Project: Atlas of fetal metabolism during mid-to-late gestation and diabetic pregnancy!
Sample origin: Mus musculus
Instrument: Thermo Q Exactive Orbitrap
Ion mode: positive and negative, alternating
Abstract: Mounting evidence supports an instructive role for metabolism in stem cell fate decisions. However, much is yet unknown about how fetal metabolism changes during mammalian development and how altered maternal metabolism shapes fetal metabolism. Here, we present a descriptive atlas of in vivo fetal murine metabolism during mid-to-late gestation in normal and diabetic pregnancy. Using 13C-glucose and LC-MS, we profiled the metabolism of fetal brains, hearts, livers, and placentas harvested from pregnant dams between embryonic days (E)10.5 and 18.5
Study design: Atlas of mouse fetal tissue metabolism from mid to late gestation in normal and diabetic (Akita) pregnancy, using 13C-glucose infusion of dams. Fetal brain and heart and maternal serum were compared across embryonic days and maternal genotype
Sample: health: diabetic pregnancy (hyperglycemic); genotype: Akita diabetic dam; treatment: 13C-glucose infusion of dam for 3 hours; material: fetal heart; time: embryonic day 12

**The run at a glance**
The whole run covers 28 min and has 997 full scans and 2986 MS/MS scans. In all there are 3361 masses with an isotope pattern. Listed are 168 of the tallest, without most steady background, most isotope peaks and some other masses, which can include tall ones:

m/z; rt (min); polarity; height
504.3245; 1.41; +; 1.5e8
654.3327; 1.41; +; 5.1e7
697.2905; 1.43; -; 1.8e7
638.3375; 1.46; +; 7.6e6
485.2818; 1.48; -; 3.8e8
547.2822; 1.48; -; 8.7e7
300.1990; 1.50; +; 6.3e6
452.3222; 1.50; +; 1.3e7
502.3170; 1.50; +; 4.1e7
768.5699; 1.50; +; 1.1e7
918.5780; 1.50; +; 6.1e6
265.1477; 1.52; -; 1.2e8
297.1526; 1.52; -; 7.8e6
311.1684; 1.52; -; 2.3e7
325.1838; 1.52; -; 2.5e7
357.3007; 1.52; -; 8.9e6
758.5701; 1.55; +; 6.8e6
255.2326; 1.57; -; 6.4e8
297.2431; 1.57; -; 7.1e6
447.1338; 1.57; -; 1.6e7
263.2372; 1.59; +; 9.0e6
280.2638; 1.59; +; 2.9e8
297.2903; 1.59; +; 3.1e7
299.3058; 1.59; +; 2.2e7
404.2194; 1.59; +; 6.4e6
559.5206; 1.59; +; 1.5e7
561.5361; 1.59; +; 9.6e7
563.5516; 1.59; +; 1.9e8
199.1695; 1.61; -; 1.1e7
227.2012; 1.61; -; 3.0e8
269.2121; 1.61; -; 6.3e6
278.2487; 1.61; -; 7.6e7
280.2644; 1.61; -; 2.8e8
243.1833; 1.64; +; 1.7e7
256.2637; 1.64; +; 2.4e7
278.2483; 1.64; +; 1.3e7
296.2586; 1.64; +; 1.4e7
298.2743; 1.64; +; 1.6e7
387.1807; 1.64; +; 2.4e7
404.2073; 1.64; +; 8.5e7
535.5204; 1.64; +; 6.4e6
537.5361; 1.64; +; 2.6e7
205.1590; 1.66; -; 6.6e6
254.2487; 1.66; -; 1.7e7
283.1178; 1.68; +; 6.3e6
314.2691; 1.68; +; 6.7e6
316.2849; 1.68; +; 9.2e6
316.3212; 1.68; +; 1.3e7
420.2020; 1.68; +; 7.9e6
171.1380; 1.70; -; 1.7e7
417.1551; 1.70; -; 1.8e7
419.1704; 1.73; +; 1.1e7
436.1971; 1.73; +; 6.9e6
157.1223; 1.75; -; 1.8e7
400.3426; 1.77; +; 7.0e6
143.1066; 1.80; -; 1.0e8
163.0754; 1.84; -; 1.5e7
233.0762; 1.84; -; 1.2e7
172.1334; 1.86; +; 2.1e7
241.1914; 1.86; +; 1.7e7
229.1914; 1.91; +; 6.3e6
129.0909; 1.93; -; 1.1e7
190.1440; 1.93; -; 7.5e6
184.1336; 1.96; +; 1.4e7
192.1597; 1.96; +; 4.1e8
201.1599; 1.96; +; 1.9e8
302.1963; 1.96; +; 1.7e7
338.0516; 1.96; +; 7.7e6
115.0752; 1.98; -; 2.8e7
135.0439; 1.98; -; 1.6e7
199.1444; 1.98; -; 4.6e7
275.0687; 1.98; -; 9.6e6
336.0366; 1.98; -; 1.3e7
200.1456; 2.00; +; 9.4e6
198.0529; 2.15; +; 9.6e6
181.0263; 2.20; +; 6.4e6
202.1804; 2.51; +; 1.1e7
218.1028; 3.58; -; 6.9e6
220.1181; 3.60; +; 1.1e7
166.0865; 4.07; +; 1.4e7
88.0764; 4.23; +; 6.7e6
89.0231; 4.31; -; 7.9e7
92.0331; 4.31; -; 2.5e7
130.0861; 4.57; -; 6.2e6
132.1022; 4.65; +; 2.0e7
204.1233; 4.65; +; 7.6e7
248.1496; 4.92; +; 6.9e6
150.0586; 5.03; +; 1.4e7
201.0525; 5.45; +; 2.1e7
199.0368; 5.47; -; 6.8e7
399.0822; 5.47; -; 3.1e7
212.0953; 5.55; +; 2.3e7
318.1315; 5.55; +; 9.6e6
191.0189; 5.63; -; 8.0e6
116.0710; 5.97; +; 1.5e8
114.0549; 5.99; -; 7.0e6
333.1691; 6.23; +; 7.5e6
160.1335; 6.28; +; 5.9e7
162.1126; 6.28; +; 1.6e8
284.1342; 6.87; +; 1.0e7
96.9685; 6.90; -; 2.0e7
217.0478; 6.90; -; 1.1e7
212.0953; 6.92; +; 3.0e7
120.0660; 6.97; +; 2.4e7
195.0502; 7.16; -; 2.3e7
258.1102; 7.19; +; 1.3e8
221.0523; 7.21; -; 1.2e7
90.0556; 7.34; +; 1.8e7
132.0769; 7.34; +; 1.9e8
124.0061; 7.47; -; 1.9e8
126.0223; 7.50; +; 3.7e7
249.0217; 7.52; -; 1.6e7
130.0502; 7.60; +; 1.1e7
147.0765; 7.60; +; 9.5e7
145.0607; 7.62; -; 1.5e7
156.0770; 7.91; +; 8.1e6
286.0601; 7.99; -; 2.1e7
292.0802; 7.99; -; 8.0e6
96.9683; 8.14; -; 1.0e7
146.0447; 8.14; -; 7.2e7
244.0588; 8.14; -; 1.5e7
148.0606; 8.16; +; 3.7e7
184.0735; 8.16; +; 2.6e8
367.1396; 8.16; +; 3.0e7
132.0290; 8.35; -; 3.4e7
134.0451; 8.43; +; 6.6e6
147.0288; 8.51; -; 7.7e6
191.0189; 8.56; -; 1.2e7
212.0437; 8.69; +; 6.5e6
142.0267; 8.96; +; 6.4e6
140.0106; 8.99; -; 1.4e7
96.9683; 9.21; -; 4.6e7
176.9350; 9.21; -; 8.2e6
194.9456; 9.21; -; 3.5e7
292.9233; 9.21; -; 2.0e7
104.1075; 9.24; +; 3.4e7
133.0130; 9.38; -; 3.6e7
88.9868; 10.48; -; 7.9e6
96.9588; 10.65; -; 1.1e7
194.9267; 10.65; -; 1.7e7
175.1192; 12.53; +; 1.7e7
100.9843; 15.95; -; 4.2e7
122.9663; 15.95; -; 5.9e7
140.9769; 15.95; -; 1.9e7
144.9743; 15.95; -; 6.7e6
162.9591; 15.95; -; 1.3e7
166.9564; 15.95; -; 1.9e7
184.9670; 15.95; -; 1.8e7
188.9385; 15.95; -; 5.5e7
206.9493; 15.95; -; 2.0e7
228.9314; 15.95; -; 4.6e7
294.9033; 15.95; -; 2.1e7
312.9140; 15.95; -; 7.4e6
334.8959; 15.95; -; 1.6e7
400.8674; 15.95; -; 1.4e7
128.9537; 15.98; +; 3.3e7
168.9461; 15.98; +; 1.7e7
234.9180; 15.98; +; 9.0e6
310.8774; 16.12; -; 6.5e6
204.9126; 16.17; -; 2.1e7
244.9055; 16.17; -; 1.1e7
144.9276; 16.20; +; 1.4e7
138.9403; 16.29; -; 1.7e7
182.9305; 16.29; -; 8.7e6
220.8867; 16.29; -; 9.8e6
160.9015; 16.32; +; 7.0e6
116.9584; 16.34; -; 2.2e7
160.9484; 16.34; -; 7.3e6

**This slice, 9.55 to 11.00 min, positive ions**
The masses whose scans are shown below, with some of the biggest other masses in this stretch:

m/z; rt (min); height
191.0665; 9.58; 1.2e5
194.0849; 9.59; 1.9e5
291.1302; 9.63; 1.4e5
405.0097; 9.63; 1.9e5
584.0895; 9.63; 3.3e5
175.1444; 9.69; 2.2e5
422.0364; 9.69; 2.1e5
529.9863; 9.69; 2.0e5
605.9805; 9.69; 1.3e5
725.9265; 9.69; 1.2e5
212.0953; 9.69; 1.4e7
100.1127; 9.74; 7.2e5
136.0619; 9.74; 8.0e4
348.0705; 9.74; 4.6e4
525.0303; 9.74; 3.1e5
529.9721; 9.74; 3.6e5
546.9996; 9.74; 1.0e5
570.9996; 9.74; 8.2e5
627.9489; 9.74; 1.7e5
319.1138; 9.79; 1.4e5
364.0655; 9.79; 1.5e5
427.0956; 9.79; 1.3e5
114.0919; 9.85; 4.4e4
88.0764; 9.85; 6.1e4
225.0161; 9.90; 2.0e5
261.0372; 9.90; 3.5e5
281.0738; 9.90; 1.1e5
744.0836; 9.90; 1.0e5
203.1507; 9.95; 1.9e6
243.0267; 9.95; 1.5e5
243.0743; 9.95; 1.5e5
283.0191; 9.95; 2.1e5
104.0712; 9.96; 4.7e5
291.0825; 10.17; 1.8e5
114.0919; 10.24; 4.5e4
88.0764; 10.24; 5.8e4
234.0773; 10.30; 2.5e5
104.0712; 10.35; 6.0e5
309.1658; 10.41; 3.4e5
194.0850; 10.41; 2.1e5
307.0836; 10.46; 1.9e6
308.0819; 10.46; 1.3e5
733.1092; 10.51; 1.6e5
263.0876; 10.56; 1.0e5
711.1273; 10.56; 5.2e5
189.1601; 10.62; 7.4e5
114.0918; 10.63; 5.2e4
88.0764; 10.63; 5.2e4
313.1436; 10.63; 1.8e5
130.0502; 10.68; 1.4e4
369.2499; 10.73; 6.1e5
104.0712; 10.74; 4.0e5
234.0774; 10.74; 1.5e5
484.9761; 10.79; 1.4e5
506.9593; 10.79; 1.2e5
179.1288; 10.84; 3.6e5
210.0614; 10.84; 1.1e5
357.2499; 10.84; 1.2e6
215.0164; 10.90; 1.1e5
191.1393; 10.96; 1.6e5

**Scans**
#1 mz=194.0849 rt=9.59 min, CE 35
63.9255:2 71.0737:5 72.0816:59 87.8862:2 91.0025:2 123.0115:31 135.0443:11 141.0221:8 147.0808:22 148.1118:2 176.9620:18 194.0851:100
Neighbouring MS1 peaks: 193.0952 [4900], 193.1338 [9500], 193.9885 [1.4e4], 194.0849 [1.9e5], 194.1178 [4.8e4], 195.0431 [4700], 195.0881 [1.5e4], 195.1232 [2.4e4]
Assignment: Best ion formula, uncertain: C7H16NO3S+.
Peaks:
- 194.0851 = precursor
- 123.0115 = C3H7O3S+ (C4H9N lost)
- 72.0816 = C4H10N+ (C3H6O3S lost)

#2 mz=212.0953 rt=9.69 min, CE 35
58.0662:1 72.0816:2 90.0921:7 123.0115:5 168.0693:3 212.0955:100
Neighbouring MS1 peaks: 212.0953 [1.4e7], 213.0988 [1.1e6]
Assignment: Ion formula C7H18NO4S+; adduct and structure open.
Peaks:
- 212.0955 = precursor
- 168.0693 = C5H14NO3S+ (C2H4O lost)
- 123.0115 = C3H7O3S+ (C4H11NO lost)
- 90.0921 = C4H12NO+ (C3H6O3S lost)
- 72.0816 = C4H10N+ (C3H8O4S lost)
- 58.0662 = C3H8N+ (C4H10O4S lost)

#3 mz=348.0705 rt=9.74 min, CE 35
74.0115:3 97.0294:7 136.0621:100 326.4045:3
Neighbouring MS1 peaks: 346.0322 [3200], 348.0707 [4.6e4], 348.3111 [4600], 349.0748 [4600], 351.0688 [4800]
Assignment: Ion C10H15N5O7P+, likely [M+H]+ of C10H14N5O7P; structure open.
Peaks:
- 97.0294 = C5H5O2+
Ranked candidates for C10H14N5O7P [M+H]+:
- adenosine 5'-monophosphate, Nc1ncnc2c1ncn2C1OC(COP(=O)(O)O)C(O)C1O (0.44)
- 2'-Adenylic acid, Nc1ncnc2c1ncn2C1OC(CO)C(O)C1OP(=O)(O)O (0.07)
- something else (0.49)

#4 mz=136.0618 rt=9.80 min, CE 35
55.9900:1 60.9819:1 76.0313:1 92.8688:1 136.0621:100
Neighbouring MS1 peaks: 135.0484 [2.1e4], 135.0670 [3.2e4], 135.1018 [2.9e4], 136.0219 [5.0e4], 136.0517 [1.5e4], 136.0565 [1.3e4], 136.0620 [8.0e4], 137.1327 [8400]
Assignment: Comes out with scan 3, whose fragments include this mass, so it may be a piece broken off in the ion source. Going by this scan only: Best ion formula, uncertain: C5H6N5+. The spectrum may be mixed.

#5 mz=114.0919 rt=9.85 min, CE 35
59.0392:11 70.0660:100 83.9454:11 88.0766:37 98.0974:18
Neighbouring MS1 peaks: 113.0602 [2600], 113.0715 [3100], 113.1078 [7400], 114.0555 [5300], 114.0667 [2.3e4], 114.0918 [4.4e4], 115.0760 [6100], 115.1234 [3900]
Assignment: Ion C6H12NO+, likely [M+H]+ of C6H11NO; structure open.
Peaks:
- 88.0766 = C4H10NO+ (C2H2 lost)
- 70.0660 = C4H8N+ (C2H4O lost)
Ranked candidates for C6H11NO [M+H]+:
- 2,4,5-trimethyl-2,5-dihydro-1,3-oxazole, CC1=NC(C)OC1C (0.14)
- something else (0.86)

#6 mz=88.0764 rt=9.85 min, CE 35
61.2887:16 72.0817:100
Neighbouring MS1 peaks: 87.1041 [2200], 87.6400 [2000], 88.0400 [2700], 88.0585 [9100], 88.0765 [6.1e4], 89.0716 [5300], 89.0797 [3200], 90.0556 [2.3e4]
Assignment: Ion formula C4H10NO+; adduct and structure open. This scan alone may not settle the call.

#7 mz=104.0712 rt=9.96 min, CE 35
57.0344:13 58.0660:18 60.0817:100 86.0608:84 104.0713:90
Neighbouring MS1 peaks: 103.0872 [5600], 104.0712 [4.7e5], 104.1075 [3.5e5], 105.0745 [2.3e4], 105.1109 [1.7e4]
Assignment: Likely 3-aminoisobutanoic acid, CC(CN)C(=O)O (C4H9NO2, [M+H]+). Class: Carboxylic acids and derivatives.
Peaks:
- 104.0713 = precursor
- 86.0608 = C4H8NO+ (H2O lost)
- 60.0817 = C3H10N+ (CO2 lost)
- 58.0660 = C3H8N+ (CH2O2 lost)
- 57.0344 = C3H5O+ (CH5NO lost)
Ranked candidates for C4H9NO2 [M+H]+:
- 3-aminoisobutanoic acid, CC(CN)C(=O)O (0.73)
- something else (0.27)

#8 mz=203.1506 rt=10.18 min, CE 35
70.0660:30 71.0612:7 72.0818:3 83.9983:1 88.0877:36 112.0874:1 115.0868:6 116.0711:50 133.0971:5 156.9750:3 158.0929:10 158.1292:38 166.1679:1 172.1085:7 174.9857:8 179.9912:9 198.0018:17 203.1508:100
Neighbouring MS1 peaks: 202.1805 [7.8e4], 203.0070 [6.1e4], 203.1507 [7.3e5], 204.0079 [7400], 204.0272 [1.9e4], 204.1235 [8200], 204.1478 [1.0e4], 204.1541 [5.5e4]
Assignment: [M+H]+ of C8H18N4O2; best candidate, uncertain: Symmetric dimethylarginine, CN=C(NC)NCCCC(N)C(=O)O.
Peaks:
- 203.1508 = precursor
- 172.1085 = C7H14N3O2+ (CH5N lost)
- 158.1292 = C7H16N3O+ (CH3NO lost)
- 158.0929 = C6H12N3O2+ (C2H7N lost)
- 133.0971 = C5H13N2O2+ (C3H6N2 lost)
- 116.0711 = C5H10NO2+ (C3H9N3 lost)
- 115.0868 = C5H11N2O+ (C3H8N2O lost)
- 88.0877 = C3H10N3+ (C5H9NO2 lost)
- 72.0818 = C4H10N+ (C4H9N3O2 lost)
- 71.0612 = C3H7N2+ (C5H12N2O2 lost)
- 70.0660 = C4H8N+ (C4H11N3O2 lost)
Ranked candidates for C8H18N4O2 [M+H]+:
- Symmetric dimethylarginine, CN=C(NC)NCCCC(N)C(=O)O (0.52)
- N,N-dimethylarginine, [H]N=C(NCCCC(N)C(=O)O)N(C)C (0.12)
- something else (0.36)

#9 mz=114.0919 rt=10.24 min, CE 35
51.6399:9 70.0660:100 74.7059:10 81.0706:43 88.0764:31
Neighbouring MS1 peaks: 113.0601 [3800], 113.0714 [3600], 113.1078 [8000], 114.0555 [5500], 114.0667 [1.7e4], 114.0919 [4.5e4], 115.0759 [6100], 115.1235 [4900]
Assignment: Ion C6H12NO+, likely [M+H]+ of C6H11NO; structure open.
Peaks:
- 88.0764 = C4H10NO+ (C2H2 lost)
- 70.0660 = C4H8N+ (C2H4O lost)
Ranked candidates for C6H13NO2 [M+H-H2O]+:
- 4-(2-Hydroxyethyl)morpholine, OCCN1CCOCC1 (0.10)
- something else (0.90)

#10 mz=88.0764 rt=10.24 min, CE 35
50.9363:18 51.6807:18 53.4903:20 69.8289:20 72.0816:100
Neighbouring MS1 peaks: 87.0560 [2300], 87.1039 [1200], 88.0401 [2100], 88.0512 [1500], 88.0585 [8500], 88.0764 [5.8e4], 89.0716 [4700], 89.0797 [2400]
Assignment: Ion formula C4H10NO+; adduct and structure open. This scan alone may not settle the call.

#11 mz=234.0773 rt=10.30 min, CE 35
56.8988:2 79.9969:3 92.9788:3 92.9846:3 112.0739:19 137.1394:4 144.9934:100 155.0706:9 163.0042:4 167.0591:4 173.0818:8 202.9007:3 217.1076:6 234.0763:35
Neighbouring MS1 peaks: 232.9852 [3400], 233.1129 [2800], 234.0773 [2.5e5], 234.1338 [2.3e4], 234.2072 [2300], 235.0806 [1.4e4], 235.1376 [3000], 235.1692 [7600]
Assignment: [M+Na]+ of C7H17NO4S; best candidate, uncertain: C[N+](C)(CCO)CCCS(=O)(=O)[O-]. Class: Organic sulfonic acids and derivatives.
Peaks:
- 234.0763 = precursor
- 163.0042 = C3H8NaO4S+ (C4H9N lost)
- 144.9934 = C3H6NaO3S+ (C4H11NO lost)
- 112.0739 = C4H11NNaO+ (C3H6O3S lost)
Ranked candidates for C7H17NO4S [M+Na]+:
- C[N+](C)(CCO)CCCS(=O)(=O)[O-] (0.58)
- something else (0.42)

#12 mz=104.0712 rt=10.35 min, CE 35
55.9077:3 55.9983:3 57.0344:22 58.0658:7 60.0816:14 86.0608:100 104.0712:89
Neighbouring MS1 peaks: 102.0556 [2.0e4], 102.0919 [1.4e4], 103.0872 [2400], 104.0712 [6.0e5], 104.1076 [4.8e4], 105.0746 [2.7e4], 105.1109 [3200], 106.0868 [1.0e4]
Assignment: [M+H]+ of C4H9NO2; best candidate, uncertain: 3-aminoisobutanoic acid, CC(CN)C(=O)O.
Peaks:
- 104.0712 = precursor
- 86.0608 = C4H8NO+ (H2O lost)
- 60.0816 = C3H10N+ (CO2 lost)
- 58.0658 = C3H8N+ (CH2O2 lost)
- 57.0344 = C3H5O+ (CH5NO lost)
Ranked candidates for C4H9NO2 [M+H]+:
- 3-aminoisobutanoic acid, CC(CN)C(=O)O (0.62)
- something else (0.38)

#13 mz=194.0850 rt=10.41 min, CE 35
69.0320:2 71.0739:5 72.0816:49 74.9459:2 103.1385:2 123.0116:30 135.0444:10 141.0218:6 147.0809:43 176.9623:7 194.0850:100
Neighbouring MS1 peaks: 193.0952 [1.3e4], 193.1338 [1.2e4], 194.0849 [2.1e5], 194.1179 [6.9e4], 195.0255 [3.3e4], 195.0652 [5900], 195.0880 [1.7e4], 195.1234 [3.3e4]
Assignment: Best ion formula, uncertain: C7H16NO3S+.
Peaks:
- 194.0850 = precursor
- 123.0116 = C3H7O3S+ (C4H9N lost)
- 72.0816 = C4H10N+ (C3H6O3S lost)

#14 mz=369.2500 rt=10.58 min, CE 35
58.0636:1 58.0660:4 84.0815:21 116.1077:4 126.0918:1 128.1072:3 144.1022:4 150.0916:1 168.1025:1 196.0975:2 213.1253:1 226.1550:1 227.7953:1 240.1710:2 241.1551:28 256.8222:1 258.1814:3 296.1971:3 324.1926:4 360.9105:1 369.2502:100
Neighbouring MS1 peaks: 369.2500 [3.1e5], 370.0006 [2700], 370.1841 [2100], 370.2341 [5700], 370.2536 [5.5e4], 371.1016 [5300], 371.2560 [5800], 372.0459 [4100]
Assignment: Best ion formula, uncertain: C18H33N4O4+.
Peaks:
- 369.2502 = precursor
- 324.1926 = C16H26N3O4+ (C2H7N lost)
- 296.1971 = C15H26N3O3+ (C3H7NO lost)
- 258.1814 = C12H24N3O3+ (C6H9NO lost)
- 241.1551 = C12H21N2O3+ (C6H12N2O lost)
- 240.1710 = C12H22N3O2+ (C6H11NO2 lost)
- 226.1550 = C11H20N3O2+ (C7H13NO2 lost)
- 213.1253 = C10H17N2O3+ (C8H16N2O lost)
- 196.0975 = C10H14NO3+ (C8H19N3O lost)
- 144.1022 = C7H14NO2+
- 128.1072 = C7H14NO+
- 126.0918 = C7H12NO+
- 116.1077 = C6H14NO+
- 84.0815 = C5H10N+
- 58.0660 = C3H8N+

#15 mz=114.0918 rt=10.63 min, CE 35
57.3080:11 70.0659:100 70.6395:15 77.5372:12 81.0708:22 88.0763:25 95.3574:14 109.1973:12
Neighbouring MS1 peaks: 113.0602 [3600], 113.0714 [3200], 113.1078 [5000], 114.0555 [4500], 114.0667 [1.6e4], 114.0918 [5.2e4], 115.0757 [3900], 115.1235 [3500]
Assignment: Ion C6H12NO+, likely [M+H]+ of C6H11NO; structure open.
Peaks:
- 88.0763 = C4H10NO+ (C2H2 lost)
- 70.0659 = C4H8N+ (C2H4O lost)
Ranked candidates for C6H13NO2 [M+H-H2O]+:
- 4-(2-Hydroxyethyl)morpholine, OCCN1CCOCC1 (0.10)
- something else (0.90)

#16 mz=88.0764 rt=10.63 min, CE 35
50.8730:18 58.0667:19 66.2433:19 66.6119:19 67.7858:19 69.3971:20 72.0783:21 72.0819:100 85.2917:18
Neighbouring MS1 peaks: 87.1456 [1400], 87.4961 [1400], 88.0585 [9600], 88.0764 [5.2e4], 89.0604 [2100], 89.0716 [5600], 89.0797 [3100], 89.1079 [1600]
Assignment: Ion formula C4H10NO+; adduct and structure open. This scan alone may not settle the call. Much of the strong signal is not assigned to this ion.

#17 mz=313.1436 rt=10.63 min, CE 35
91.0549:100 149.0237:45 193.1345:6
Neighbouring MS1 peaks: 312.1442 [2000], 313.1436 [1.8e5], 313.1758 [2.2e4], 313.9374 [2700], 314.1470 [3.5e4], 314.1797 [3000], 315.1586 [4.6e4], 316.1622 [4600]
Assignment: [M+H]+ of C19H20O4; probably Benzyl butyl phthalate, CCCCOC(=O)c1ccccc1C(=O)OCc1ccccc1 or a near isomer.
Peaks:
- 149.0237 = C8H5O3+ (C11H16O lost)
- 91.0549 = C7H7+

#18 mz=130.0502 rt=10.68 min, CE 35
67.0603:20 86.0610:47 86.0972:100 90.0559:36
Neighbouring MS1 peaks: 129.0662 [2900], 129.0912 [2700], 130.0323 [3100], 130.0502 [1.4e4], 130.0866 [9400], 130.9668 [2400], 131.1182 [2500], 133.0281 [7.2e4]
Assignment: Best ion formula, uncertain: C5H8NO3+. This scan alone may not settle the call. Much of the strong signal is not assigned to this ion. The spectrum may be mixed.

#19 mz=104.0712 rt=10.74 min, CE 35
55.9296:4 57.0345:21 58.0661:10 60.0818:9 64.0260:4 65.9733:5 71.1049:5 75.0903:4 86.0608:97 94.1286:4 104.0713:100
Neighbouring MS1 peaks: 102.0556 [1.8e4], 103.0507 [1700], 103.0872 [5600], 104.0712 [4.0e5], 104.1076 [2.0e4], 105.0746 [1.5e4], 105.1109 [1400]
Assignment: [M+H]+ of C4H9NO2; best candidate, uncertain: 3-aminoisobutanoic acid, CC(CN)C(=O)O.
Peaks:
- 104.0713 = precursor
- 86.0608 = C4H8NO+ (H2O lost)
- 60.0818 = C3H10N+ (CO2 lost)
- 58.0661 = C3H8N+ (CH2O2 lost)
- 57.0345 = C3H5O+ (CH5NO lost)
Ranked candidates for C4H9NO2 [M+H]+:
- 3-aminoisobutanoic acid, CC(CN)C(=O)O (0.61)
- something else (0.39)

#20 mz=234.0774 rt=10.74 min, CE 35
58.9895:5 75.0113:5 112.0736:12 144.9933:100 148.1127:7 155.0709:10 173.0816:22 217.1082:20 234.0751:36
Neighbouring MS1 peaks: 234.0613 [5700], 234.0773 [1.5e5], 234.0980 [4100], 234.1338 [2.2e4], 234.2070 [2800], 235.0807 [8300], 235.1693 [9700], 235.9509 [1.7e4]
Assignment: [M+Na]+ of C7H17NO4S; best candidate, uncertain: C[N+](C)(CCO)CCCS(=O)(=O)[O-]. Class: Organic sulfonic acids and derivatives.
Peaks:
- 144.9933 = C3H6NaO3S+ (C4H11NO lost)
- 112.0736 = C4H11NNaO+ (C3H6O3S lost)
Ranked candidates for C7H17NO4S [M+Na]+:
- C[N+](C)(CCO)CCCS(=O)(=O)[O-] (0.59)
- something else (0.41)

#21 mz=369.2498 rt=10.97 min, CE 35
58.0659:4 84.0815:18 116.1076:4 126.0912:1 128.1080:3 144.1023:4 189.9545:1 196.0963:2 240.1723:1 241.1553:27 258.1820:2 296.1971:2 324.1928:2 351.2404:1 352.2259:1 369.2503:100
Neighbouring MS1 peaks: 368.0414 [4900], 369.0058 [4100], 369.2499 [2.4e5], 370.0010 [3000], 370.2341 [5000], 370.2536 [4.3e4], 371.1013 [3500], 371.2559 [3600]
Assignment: Best ion formula, uncertain: C18H33N4O4+.
Peaks:
- 369.2503 = precursor
- 352.2259 = C18H30N3O4+ (NH3 lost)
- 351.2404 = C18H31N4O3+ (H2O lost)
- 324.1928 = C16H26N3O4+ (C2H7N lost)
- 296.1971 = C15H26N3O3+ (C3H7NO lost)
- 258.1820 = C12H24N3O3+ (C6H9NO lost)
- 241.1553 = C12H21N2O3+ (C6H12N2O lost)
- 144.1023 = C7H14NO2+
- 128.1080 = C7H14NO+
- 116.1076 = C6H14NO+
- 84.0815 = C5H10N+
- 58.0659 = C3H8N+

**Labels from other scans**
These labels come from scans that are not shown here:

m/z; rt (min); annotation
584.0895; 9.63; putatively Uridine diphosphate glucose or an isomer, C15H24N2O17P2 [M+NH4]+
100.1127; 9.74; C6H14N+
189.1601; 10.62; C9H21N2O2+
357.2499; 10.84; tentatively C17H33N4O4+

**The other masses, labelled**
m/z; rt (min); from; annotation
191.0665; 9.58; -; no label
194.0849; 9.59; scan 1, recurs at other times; tentatively C7H16NO3S+ (perhaps background, or a peak's tail)
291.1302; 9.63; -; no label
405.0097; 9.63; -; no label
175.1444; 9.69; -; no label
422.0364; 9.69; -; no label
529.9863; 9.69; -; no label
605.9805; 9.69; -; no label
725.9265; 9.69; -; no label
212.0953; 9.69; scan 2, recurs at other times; C7H18NO4S+ (perhaps background, or a peak's tail)
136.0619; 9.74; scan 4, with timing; C5H6N5+, probably an in-source fragment of the molecule that gives 348.0705 (C10H14N5O7P)
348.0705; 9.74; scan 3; probably C10H14N5O7P [M+H]+
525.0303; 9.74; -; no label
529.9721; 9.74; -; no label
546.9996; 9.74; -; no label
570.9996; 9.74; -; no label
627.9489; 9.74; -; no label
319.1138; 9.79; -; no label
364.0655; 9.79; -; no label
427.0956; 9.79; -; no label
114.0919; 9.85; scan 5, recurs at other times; probably C6H11NO [M+H]+ (perhaps background, or a peak's tail)
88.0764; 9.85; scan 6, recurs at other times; probably C4H10NO+ (perhaps background, or a peak's tail)
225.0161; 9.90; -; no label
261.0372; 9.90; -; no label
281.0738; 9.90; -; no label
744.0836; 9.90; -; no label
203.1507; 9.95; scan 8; tentatively Symmetric dimethylarginine, C8H18N4O2 [M+H]+
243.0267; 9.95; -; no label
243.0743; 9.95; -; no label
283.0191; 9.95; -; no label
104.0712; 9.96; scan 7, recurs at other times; likely 3-aminoisobutanoic acid, C4H9NO2 [M+H]+ (perhaps background, or a peak's tail)
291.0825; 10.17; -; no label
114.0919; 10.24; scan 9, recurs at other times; probably C6H11NO [M+H]+ (perhaps background, or a peak's tail)
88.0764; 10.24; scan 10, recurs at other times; probably C4H10NO+ (perhaps background, or a peak's tail)
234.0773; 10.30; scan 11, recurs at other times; tentatively C[N+](C)(CCO)CCCS(=O)(=O)[O-], C7H17NO4S [M+Na]+, usually a lab contaminant (perhaps background, or a peak's tail)
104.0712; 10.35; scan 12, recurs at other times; tentatively 3-aminoisobutanoic acid, C4H9NO2 [M+H]+ (perhaps background, or a peak's tail)
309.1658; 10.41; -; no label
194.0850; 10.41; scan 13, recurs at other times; tentatively C7H16NO3S+ (perhaps background, or a peak's tail)
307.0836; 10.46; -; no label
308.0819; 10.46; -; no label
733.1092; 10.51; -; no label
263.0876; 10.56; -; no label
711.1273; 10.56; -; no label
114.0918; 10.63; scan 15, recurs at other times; probably C6H11NO [M+H]+ (perhaps background, or a peak's tail)
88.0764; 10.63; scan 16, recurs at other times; probably C4H10NO+ (the spectrum may be mixed) (perhaps background, or a peak's tail)
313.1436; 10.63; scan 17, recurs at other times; likely Benzyl butyl phthalate or an isomer, C19H20O4 [M+H]+, usually a lab contaminant (perhaps background, or a peak's tail)
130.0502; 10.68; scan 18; tentatively C5H8NO3+ (the spectrum may be mixed)
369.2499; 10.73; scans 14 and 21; tentatively C18H33N4O4+
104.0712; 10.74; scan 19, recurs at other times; tentatively 3-aminoisobutanoic acid, C4H9NO2 [M+H]+ (perhaps background, or a peak's tail)
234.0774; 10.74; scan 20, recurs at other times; tentatively C[N+](C)(CCO)CCCS(=O)(=O)[O-], C7H17NO4S [M+Na]+, usually a lab contaminant (perhaps background, or a peak's tail)
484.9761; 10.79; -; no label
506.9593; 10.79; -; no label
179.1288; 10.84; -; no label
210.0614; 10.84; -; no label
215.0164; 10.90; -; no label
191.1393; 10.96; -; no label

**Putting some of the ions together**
- At 9.74 min, 2 masses probably come from one molecule, C10H14N5O7P: 348.0705 [M+H]+ and 136.0619 fragment.